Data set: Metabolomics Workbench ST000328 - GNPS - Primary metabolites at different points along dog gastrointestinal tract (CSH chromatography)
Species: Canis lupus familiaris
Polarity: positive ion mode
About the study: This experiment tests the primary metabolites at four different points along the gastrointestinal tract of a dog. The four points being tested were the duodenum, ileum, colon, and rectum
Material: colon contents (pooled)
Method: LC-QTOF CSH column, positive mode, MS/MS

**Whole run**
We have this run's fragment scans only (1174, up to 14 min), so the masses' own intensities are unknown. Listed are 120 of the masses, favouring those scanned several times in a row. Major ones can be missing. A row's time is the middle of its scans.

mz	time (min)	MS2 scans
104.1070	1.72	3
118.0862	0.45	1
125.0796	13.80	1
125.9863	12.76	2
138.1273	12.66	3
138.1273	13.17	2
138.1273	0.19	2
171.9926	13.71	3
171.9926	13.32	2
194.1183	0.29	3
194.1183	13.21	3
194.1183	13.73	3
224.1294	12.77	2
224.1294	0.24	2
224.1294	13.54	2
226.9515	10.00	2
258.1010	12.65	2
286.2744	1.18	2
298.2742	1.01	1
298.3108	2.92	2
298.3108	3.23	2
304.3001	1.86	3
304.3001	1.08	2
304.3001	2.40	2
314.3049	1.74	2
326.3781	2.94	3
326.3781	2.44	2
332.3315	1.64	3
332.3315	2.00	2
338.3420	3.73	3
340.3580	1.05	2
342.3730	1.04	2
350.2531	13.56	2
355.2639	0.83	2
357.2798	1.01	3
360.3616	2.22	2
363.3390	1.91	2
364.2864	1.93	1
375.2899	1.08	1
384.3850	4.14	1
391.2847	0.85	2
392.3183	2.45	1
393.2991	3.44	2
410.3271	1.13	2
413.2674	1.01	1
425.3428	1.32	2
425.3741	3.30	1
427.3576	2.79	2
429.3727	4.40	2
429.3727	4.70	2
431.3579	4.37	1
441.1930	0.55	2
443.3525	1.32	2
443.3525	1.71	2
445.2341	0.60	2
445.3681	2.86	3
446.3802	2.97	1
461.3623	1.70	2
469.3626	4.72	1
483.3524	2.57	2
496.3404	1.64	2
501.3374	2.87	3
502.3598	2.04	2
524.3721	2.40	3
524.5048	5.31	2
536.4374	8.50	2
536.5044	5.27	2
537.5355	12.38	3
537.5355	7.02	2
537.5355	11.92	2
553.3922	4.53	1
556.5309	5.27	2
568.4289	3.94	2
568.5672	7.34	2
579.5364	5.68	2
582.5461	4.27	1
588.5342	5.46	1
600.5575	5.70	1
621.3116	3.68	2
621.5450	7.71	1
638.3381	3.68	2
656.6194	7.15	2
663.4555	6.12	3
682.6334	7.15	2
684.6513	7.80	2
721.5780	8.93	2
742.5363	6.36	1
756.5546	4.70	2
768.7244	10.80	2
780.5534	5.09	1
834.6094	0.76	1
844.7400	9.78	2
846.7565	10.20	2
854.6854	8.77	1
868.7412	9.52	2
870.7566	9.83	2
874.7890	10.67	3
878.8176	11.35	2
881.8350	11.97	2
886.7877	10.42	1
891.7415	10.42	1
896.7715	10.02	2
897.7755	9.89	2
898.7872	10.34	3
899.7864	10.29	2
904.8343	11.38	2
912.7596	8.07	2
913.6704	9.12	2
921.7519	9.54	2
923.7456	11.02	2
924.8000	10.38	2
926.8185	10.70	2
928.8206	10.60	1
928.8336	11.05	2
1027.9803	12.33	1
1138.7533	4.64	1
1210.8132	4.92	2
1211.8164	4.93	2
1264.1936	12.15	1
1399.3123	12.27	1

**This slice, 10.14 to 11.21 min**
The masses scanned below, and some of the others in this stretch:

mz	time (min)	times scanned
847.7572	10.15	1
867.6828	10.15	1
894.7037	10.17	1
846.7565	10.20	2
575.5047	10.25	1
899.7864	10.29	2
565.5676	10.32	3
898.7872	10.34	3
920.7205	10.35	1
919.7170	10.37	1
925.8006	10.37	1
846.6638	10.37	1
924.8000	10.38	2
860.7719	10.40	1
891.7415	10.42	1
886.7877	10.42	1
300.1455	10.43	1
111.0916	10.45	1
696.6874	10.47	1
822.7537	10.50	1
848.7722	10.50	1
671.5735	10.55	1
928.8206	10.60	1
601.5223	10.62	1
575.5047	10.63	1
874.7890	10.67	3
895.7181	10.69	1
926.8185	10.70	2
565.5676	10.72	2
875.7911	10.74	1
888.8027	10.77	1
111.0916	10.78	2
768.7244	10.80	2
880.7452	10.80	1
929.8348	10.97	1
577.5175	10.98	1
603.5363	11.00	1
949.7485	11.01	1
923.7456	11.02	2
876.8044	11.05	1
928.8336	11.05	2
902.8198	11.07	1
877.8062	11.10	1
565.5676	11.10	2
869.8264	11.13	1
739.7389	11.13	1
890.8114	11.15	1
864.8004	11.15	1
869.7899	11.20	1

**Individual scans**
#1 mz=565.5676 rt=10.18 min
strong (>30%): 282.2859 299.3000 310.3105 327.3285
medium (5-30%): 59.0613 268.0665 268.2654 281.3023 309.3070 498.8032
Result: Best ion formula, uncertain: C36H73N2O2+.

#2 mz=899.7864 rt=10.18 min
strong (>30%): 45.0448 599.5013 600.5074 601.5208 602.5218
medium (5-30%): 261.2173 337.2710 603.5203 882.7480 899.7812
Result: Composition C57H104NO6+; not identified further. Confidence 0.92. Likely class: Glycerolipids. What was isolated is the M+1 isotope of that ion.

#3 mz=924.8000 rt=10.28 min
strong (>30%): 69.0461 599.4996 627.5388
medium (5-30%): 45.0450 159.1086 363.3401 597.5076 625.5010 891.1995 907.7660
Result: Composition C59H106NO6+; not identified further. Confidence 0.96.
Peak assignments: m/z 625.5010 C40H67NO4+• | m/z 599.4996 C39H67O4+ | m/z 597.5076 C36H69O6+

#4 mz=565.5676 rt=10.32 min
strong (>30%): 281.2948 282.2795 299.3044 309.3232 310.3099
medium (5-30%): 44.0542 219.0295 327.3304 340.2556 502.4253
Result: [M+H]+ of C36H72N2O2; probably N-[2-(hexadecanoylamino)ethyl]octadecanamide, CCCCCCCCCCCCCCCCCC(=O)NCCNC(=O)CCCCCCCCCCCCCCC or a near isomer. Confidence 0.74. Likely class: Fatty Acyls. A better scan would help confirm this.
Peak assignments: m/z 310.3099 C20H40NO+ | m/z 299.3044 C18H39N2O+ | m/z 282.2795 C18H36NO+ | m/z 281.2948 C18H37N2+

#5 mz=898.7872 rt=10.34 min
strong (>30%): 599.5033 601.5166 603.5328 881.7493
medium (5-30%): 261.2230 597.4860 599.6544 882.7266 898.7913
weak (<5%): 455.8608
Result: Composition C57H104NO6+; not identified further. Confidence 0.99. Likely class: Glycerolipids.
Peak assignments: m/z 898.7913 C57H104NO6+ (precursor) | m/z 603.5328 C39H71O4+ | m/z 601.5166 C39H69O4+ | m/z 599.5033 C39H67O4+ | m/z 597.4860 C39H65O4+

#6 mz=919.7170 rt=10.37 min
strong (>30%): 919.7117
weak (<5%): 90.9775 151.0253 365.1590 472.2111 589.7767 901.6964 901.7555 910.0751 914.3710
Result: Composition C57H100KO6+; not identified further. Another ion of the same compound would help confirm this.

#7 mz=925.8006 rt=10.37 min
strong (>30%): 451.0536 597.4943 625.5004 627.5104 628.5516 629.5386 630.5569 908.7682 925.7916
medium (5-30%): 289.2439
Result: Best ion formula, uncertain: C59H106NO6+. What was isolated is the M+1 isotope of that ion.

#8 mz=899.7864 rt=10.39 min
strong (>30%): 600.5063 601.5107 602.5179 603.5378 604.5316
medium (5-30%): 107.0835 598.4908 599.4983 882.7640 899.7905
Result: Composition C57H104NO6+; not identified further. What was isolated is the M+1 isotope of that ion. Confidence 0.91.

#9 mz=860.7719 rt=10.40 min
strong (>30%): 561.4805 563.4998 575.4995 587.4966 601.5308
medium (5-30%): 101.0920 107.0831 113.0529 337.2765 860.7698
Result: Level 4: C54H102NO6+.
Peak assignments: m/z 860.7698 C54H102NO6+ (precursor) | m/z 575.4995 C37H67O4+ | m/z 563.4998 C36H67O4+ | m/z 337.2765 C24H35N+•

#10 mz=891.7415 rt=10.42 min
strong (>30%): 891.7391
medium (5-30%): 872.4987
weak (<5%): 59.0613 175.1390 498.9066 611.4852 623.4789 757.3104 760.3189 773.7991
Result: Composition C56H100NaO6+; not identified further. Another ion of the same compound would help confirm this.

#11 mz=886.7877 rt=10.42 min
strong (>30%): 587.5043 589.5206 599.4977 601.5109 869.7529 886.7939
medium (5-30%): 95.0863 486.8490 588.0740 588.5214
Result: Lipid: TG 53:4 (C56H100O6, [M+NH4]+).
Peak assignments: m/z 886.7939 C56H104NO6+ (precursor) | m/z 869.7529 C56H101O6+ (NH3 lost) | m/z 589.5206 C38H69O4+ | m/z 588.5214 C34H70NO6+ | m/z 587.5043 C38H67O4+ | m/z 95.0863 C7H11+

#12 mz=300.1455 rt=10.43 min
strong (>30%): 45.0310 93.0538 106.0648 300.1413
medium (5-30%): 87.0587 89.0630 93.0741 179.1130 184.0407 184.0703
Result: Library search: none. Formula: undetermined. Low-mass fragments fit 106.0648 C7H8N+, 93.0538 C3H9O3+.

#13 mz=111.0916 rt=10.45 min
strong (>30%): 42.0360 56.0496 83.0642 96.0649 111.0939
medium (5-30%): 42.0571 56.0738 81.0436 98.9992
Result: Composition C6H11N2+; not identified further. Some main peaks are unassigned, so the spectrum may be mixed.

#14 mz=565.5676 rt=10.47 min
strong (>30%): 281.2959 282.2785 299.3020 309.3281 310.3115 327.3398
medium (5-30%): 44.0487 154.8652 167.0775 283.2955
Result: Composition C36H73N2O2+; not identified further. A better scan would help confirm this.

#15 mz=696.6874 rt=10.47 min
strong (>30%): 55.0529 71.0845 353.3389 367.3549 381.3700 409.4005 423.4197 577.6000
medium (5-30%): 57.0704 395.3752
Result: Best ion formula, uncertain: C44H90NO4+. Confidence 0.59.
Peak assignments: m/z 423.4197 C28H55O2+ | m/z 409.4005 C27H53O2+ | m/z 381.3700 C25H49O2+ | m/z 367.3549 C24H47O2+ | m/z 353.3389 C23H45O2+ | m/z 71.0845 C5H11+ | m/z 57.0704 C4H9+

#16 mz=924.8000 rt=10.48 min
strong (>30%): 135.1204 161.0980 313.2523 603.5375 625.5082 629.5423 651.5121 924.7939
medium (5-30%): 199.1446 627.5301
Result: Composition C59H106NO6+; not identified further.

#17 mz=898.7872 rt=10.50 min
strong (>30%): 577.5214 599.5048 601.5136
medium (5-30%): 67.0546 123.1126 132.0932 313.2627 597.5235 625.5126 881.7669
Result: Composition C57H104NO6+; not identified further. Confidence 0.98. Likely class: Glycerolipids. A better scan would help confirm this.
Peak assignments: m/z 601.5136 C39H69O4+ | m/z 599.5048 C39H67O4+ | m/z 597.5235 C40H69O3+ | m/z 132.0932 C10H12+• | m/z 67.0546 C5H7+

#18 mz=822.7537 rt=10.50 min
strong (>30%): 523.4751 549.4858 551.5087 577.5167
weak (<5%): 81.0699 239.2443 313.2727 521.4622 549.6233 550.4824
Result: triacylglycerol; TG 48:1; C51H96O6; [M+NH4]+. Only the total of carbons and double bonds is known.
Peak assignments: m/z 577.5167 C37H69O4+ | m/z 549.4858 C35H65O4+ | m/z 313.2727 C19H37O3+

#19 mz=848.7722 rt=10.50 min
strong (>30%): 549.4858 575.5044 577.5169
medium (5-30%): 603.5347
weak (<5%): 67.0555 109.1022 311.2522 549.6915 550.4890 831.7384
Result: [M+NH4]+ of TG 50:2, C53H98O6 (rule-based lipid annotation). Sum composition; the individual chains are not resolved.
Peak assignments: m/z 603.5347 C39H71O4+ | m/z 577.5169 C37H69O4+ | m/z 575.5044 C37H67O4+ | m/z 549.4858 C35H65O4+

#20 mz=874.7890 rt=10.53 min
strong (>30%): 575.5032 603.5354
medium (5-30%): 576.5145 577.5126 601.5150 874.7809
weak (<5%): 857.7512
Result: Level 3: TG 52:3 | C55H100O6 | [M+NH4]+.
Peak assignments: m/z 874.7809 C55H104NO6+ (precursor) | m/z 603.5354 C39H71O4+ | m/z 601.5150 C39H69O4+ | m/z 575.5032 C37H67O4+

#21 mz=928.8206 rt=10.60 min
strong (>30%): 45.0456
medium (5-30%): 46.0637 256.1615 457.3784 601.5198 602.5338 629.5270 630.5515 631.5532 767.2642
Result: Best ion formula, uncertain: C59H108NO6+. What was isolated is the M+2 isotope of that ion.

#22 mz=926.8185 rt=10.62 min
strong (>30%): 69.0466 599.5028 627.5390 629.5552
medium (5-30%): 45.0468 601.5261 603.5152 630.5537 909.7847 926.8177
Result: Composition C59H108NO6+; not identified further. Confidence 1.00. Likely class: Glycerolipids.
Peak assignments: m/z 926.8177 C59H108NO6+ (precursor) | m/z 909.7847 C59H105O6+ (NH3 lost) | m/z 599.5028 C39H67O4+

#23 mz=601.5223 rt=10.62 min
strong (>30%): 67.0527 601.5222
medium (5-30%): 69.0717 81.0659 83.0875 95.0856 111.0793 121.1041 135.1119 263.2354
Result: Best ion formula, uncertain: C39H69O4+.

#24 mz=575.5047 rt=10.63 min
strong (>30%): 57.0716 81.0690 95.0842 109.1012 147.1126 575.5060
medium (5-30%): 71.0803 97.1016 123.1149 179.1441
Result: Best ion formula, uncertain: C37H67O4+.

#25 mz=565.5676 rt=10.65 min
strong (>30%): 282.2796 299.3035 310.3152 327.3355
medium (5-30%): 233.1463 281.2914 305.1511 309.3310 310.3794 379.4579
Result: Composition C36H73N2O2+; not identified further. A better scan would help confirm this. Some main peaks are unassigned, so the spectrum may be mixed.

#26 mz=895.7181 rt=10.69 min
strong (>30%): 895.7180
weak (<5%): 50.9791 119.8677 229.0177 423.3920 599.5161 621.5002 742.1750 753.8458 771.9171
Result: Comes out with scan 20, and the two masses fit one molecule, C55H100O6, as [M+NH4]+ there and [M+K]+ here. So this ion is probably C55H100KO6+.

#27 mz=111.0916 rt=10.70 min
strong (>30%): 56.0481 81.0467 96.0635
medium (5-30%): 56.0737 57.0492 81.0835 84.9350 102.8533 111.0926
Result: Composition C6H11N2+; not identified further. Some main peaks are unassigned, so the spectrum may be mixed.

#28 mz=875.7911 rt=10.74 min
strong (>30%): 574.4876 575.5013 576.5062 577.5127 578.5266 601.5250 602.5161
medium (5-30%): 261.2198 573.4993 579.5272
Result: Composition C55H104NO6+; not identified further. Confidence 0.95. Likely class: Glycerolipids. What was isolated is the M+1 isotope of that ion.

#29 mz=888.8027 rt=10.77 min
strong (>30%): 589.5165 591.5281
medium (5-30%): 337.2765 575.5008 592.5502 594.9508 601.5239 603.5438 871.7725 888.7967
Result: Composition C56H106NO6+; not identified further. Confidence 1.00.
Peak assignments: m/z 888.7967 C56H106NO6+ (precursor) | m/z 871.7725 C56H103O6+ (NH3 lost) | m/z 589.5165 C38H69O4+ | m/z 575.5008 C37H67O4+

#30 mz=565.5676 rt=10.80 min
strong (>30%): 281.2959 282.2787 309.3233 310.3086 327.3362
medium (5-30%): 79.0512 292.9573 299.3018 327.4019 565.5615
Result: Best ion formula, uncertain: C36H73N2O2+. The call may need more than this one scan. Confidence 0.82.
Ranked candidates for C36H72N2O2 [M+H]+: N-[2-(hexadecanoylamino)ethyl]octadecanamide, CCCCCCCCCCCCCCCCCC(=O)NCCNC(=O)CCCCCCCCCCCCCCC: 0.11 | CCCCCCCCCCCCCCCC(=O)NCCN(CC)C(=O)CCCCCCCCCCCCCCC (in silico): 0.05 | other: 0.84
Peak assignments: m/z 565.5615 C36H73N2O2+ (precursor) | m/z 327.3362 C20H43N2O+ | m/z 310.3086 C20H40NO+ | m/z 282.2787 C18H36NO+ | m/z 281.2959 C18H37N2+

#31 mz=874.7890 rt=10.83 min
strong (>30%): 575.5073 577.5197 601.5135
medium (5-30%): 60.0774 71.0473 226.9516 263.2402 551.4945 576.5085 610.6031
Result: Composition C55H104NO6+; not identified further.

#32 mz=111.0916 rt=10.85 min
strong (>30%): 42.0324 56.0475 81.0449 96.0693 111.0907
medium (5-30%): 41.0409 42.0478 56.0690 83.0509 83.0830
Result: Composition C6H11N2+; not identified further. A better scan would help confirm this.

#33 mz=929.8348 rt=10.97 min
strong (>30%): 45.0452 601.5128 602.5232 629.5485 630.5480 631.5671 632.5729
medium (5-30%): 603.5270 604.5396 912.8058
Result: Best ion formula, uncertain: C59H110NO6+. What was isolated is the M+1 isotope of that ion. Confidence 0.82.

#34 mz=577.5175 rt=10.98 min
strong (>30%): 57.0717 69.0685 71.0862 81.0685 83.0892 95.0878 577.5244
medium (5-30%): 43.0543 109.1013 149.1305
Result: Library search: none. Formula: undetermined. Low-mass fragments fit 109.1013 C8H13+, 71.0862 C5H11+, 43.0543 C3H7+.

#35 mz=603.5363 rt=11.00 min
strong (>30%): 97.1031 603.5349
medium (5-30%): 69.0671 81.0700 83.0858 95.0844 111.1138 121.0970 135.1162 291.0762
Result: Best ion formula, uncertain: C39H71O4+.

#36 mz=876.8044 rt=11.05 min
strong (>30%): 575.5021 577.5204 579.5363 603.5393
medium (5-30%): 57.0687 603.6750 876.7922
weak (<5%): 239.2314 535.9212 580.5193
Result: Composition C55H106NO6+; not identified further. Confidence 1.00.
Peak assignments: m/z 876.7922 C55H106NO6+ (precursor) | m/z 603.6750 C43H87+ | m/z 579.5363 C37H71O4+ | m/z 577.5204 C37H69O4+ | m/z 575.5021 C37H67O4+ | m/z 57.0687 C4H9+

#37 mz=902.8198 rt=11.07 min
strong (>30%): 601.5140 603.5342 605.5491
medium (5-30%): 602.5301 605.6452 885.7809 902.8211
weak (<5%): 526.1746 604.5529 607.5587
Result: Level 3: TG 54:3 | C57H104O6 | [M+NH4]+.
Peak assignments: m/z 902.8211 C57H108NO6+ (precursor) | m/z 605.5491 C39H73O4+ | m/z 604.5529 C35H74NO6+ | m/z 603.5342 C39H71O4+ | m/z 602.5301 C35H72NO6+ | m/z 601.5140 C39H69O4+

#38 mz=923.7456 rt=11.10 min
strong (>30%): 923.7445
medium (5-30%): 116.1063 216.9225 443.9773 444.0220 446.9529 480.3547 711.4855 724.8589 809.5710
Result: Elutes with scan 37, and the two masses fit one molecule, C57H104O6, as [M+NH4]+ there and [M+K]+ here. So this ion is probably C57H104KO6+.

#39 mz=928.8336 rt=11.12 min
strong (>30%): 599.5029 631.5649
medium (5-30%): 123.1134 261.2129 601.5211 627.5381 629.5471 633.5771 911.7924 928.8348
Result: triacylglycerol; TG 56:4; C59H106O6; [M+NH4]+. Only the total of carbons and double bonds is known.
Peak assignments: m/z 928.8348 C59H110NO6+ (precursor) | m/z 633.5771 C41H77O4+ | m/z 631.5649 C41H75O4+ | m/z 629.5471 C41H73O4+ | m/z 601.5211 C39H69O4+ | m/z 599.5029 C39H67O4+

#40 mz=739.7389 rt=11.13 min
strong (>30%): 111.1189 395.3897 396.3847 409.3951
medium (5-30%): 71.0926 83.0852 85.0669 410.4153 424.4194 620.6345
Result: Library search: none. Formula: undetermined. Low-mass fragments fit 83.0852 C6H11+.

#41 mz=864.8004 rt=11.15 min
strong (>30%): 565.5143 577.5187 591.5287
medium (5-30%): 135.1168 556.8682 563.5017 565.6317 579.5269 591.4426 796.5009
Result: Level 3: TG 51:1 | C54H102O6 | [M+NH4]+.
Peak assignments: m/z 577.5187 C37H69O4+ | m/z 565.5143 C36H69O4+ | m/z 563.5017 C36H67O4+ | m/z 135.1168 C10H15+

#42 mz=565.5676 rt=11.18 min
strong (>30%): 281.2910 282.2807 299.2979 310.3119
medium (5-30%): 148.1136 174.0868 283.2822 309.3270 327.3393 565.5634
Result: Best ion formula, uncertain: C36H73N2O2+. The call may need more than this one scan.

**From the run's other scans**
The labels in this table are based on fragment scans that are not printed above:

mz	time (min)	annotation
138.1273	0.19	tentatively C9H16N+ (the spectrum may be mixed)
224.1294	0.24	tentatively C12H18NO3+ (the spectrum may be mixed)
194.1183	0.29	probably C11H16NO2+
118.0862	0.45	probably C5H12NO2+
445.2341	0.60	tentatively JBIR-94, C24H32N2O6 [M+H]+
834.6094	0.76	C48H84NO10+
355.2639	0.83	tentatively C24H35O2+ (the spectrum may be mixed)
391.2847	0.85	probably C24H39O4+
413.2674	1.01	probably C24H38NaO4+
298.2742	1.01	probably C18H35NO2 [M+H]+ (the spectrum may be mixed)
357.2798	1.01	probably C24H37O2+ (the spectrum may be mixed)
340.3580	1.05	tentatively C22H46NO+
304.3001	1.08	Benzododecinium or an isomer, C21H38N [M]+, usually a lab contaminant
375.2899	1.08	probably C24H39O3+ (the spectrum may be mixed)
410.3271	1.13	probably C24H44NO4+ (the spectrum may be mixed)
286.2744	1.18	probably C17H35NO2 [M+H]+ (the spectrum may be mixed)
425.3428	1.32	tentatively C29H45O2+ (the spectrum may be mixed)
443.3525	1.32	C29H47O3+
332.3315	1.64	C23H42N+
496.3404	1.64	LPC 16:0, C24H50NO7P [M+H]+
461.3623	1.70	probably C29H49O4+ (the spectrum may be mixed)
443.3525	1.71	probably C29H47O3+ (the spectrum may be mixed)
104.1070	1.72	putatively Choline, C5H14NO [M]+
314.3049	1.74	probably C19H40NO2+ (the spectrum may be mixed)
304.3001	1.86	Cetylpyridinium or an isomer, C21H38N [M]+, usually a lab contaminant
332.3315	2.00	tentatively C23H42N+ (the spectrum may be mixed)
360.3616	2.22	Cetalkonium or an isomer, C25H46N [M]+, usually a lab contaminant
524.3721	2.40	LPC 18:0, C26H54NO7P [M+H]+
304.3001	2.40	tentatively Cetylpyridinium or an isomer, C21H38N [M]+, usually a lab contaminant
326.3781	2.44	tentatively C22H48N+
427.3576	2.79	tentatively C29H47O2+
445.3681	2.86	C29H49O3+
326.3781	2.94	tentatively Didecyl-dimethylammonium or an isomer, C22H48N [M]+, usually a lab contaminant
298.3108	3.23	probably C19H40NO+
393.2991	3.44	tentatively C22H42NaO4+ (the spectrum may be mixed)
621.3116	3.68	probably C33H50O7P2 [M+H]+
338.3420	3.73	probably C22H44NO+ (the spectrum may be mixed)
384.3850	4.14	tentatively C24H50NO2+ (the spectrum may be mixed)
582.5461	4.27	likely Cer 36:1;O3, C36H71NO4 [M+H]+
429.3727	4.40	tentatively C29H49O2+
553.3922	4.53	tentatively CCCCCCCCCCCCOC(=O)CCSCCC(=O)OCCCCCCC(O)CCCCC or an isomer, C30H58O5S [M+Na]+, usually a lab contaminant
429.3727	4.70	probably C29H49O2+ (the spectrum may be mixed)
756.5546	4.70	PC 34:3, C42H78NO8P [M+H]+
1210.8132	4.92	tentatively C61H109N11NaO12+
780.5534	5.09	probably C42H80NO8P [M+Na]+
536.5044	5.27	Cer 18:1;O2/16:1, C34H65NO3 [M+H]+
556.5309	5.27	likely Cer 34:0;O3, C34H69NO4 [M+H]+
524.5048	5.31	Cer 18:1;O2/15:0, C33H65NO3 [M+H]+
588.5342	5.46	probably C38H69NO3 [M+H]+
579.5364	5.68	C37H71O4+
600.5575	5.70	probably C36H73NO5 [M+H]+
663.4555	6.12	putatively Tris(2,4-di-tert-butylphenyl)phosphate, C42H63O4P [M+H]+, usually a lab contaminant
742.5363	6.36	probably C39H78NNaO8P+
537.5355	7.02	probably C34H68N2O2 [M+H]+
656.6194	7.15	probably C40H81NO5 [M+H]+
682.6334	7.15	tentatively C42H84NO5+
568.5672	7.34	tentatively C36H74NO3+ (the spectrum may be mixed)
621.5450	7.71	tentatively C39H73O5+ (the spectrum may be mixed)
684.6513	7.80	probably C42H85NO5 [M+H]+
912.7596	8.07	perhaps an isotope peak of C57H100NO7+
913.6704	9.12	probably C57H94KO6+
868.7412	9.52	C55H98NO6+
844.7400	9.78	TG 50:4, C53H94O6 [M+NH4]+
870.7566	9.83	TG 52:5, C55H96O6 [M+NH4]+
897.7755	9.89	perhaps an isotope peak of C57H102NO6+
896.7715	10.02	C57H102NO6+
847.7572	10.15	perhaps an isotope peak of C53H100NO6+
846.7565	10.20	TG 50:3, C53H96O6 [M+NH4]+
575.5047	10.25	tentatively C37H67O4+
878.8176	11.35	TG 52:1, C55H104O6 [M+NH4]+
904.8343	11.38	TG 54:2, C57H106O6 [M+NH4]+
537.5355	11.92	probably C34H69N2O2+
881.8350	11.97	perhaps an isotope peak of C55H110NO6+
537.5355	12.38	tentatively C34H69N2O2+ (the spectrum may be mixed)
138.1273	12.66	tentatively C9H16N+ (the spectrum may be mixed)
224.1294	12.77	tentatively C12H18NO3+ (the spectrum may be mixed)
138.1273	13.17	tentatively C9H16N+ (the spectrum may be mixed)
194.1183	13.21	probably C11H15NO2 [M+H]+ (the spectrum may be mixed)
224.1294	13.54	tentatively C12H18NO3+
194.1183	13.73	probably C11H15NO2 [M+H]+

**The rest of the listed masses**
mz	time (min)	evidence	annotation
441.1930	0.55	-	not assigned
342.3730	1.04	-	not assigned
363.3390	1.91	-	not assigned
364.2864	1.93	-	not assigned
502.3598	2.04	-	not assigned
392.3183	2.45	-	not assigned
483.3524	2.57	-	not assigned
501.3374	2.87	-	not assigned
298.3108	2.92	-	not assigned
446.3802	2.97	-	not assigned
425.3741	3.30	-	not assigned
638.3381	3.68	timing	probably [M+NH4]+ of the molecule that gives 621.3116 (C33H50O7P2)
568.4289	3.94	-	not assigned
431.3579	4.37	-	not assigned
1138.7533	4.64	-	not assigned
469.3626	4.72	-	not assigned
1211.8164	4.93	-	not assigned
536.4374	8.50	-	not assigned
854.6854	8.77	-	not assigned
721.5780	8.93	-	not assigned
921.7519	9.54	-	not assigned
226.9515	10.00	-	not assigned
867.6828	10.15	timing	probably [M+K]+ of the molecule that gives 846.7565 (TG 50:3)
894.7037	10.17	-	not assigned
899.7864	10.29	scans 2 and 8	perhaps an isotope peak of C57H104NO6+
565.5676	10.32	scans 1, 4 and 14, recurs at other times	likely N-[2-(hexadecanoylamino)ethyl]octadecanamide or an isomer, C36H72N2O2 [M+H]+, usually a lab contaminant (perhaps background, or a peak's tail)
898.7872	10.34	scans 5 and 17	C57H104NO6+
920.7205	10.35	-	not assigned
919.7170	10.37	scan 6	probably C57H100KO6+
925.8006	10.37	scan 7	perhaps an isotope peak of C59H106NO6+
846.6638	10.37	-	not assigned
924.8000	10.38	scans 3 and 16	C59H106NO6+
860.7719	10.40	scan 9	C54H102NO6+
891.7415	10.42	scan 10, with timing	probably [M+Na]+ of the molecule that gives 886.7877 (TG 53:4)
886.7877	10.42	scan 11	TG 53:4, C56H100O6 [M+NH4]+
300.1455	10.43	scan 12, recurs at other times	not assigned (perhaps background, or a peak's tail)
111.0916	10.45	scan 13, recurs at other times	probably C6H11N2+ (the spectrum may be mixed) (perhaps background, or a peak's tail)
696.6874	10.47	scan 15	tentatively C44H90NO4+
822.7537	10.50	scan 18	TG 48:1, C51H96O6 [M+NH4]+
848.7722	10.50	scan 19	TG 50:2, C53H98O6 [M+NH4]+
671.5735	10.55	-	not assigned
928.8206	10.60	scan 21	perhaps an isotope peak of C59H108NO6+
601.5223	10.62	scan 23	tentatively C39H69O4+
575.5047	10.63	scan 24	tentatively C37H67O4+
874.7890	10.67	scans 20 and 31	TG 52:3, C55H100O6 [M+NH4]+
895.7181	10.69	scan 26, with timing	probably [M+K]+ of the molecule that gives 874.7890 (TG 52:3)
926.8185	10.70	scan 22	C59H108NO6+
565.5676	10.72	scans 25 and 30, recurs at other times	probably C36H73N2O2+ (the spectrum may be mixed) (perhaps background, or a peak's tail)
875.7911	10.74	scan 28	perhaps an isotope peak of C55H104NO6+
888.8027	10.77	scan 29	C56H106NO6+
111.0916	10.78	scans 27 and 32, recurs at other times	probably C6H11N2+ (the spectrum may be mixed) (perhaps background, or a peak's tail)
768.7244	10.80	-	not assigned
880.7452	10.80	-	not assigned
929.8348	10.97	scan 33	perhaps an isotope peak of C59H110NO6+
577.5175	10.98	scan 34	not assigned
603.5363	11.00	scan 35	tentatively C39H71O4+
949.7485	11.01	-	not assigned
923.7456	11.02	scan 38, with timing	probably [M+K]+ of the molecule that gives 902.8198 (TG 54:3)
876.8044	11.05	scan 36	C55H106NO6+
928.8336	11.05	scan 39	TG 56:4, C59H106O6 [M+NH4]+
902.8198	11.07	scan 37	TG 54:3, C57H104O6 [M+NH4]+
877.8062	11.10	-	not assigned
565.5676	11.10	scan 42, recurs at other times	tentatively C36H73N2O2+ (perhaps background, or a peak's tail)
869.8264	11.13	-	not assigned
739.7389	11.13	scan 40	not assigned
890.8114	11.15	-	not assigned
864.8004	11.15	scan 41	TG 51:1, C54H102O6 [M+NH4]+
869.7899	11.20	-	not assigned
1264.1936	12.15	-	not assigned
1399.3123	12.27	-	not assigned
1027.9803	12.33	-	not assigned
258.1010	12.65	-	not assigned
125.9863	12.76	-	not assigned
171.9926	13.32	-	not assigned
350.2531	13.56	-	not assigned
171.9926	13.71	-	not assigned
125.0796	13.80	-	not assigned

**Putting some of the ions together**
- At 3.68 min, 2 masses probably come from one molecule, C33H50O7P2: 621.3116 [M+H]+ and 638.3381 [M+NH4]+.
- At 10.20 min, 2 masses probably come from one molecule, TG 50:3 (C53H96O6): 846.7565 [M+NH4]+ and 867.6828 [M+K]+.
- At 10.42 min, 2 masses probably come from one molecule, TG 53:4 (C56H100O6): 886.7877 [M+NH4]+ and 891.7415 [M+Na]+.
- At 10.67 min, 2 masses probably come from one molecule, TG 52:3 (C55H100O6): 874.7890 [M+NH4]+ and 895.7181 [M+K]+.
- At 11.07 min, 2 masses probably come from one molecule, TG 54:3 (C57H104O6): 902.8198 [M+NH4]+ and 923.7456 [M+K]+.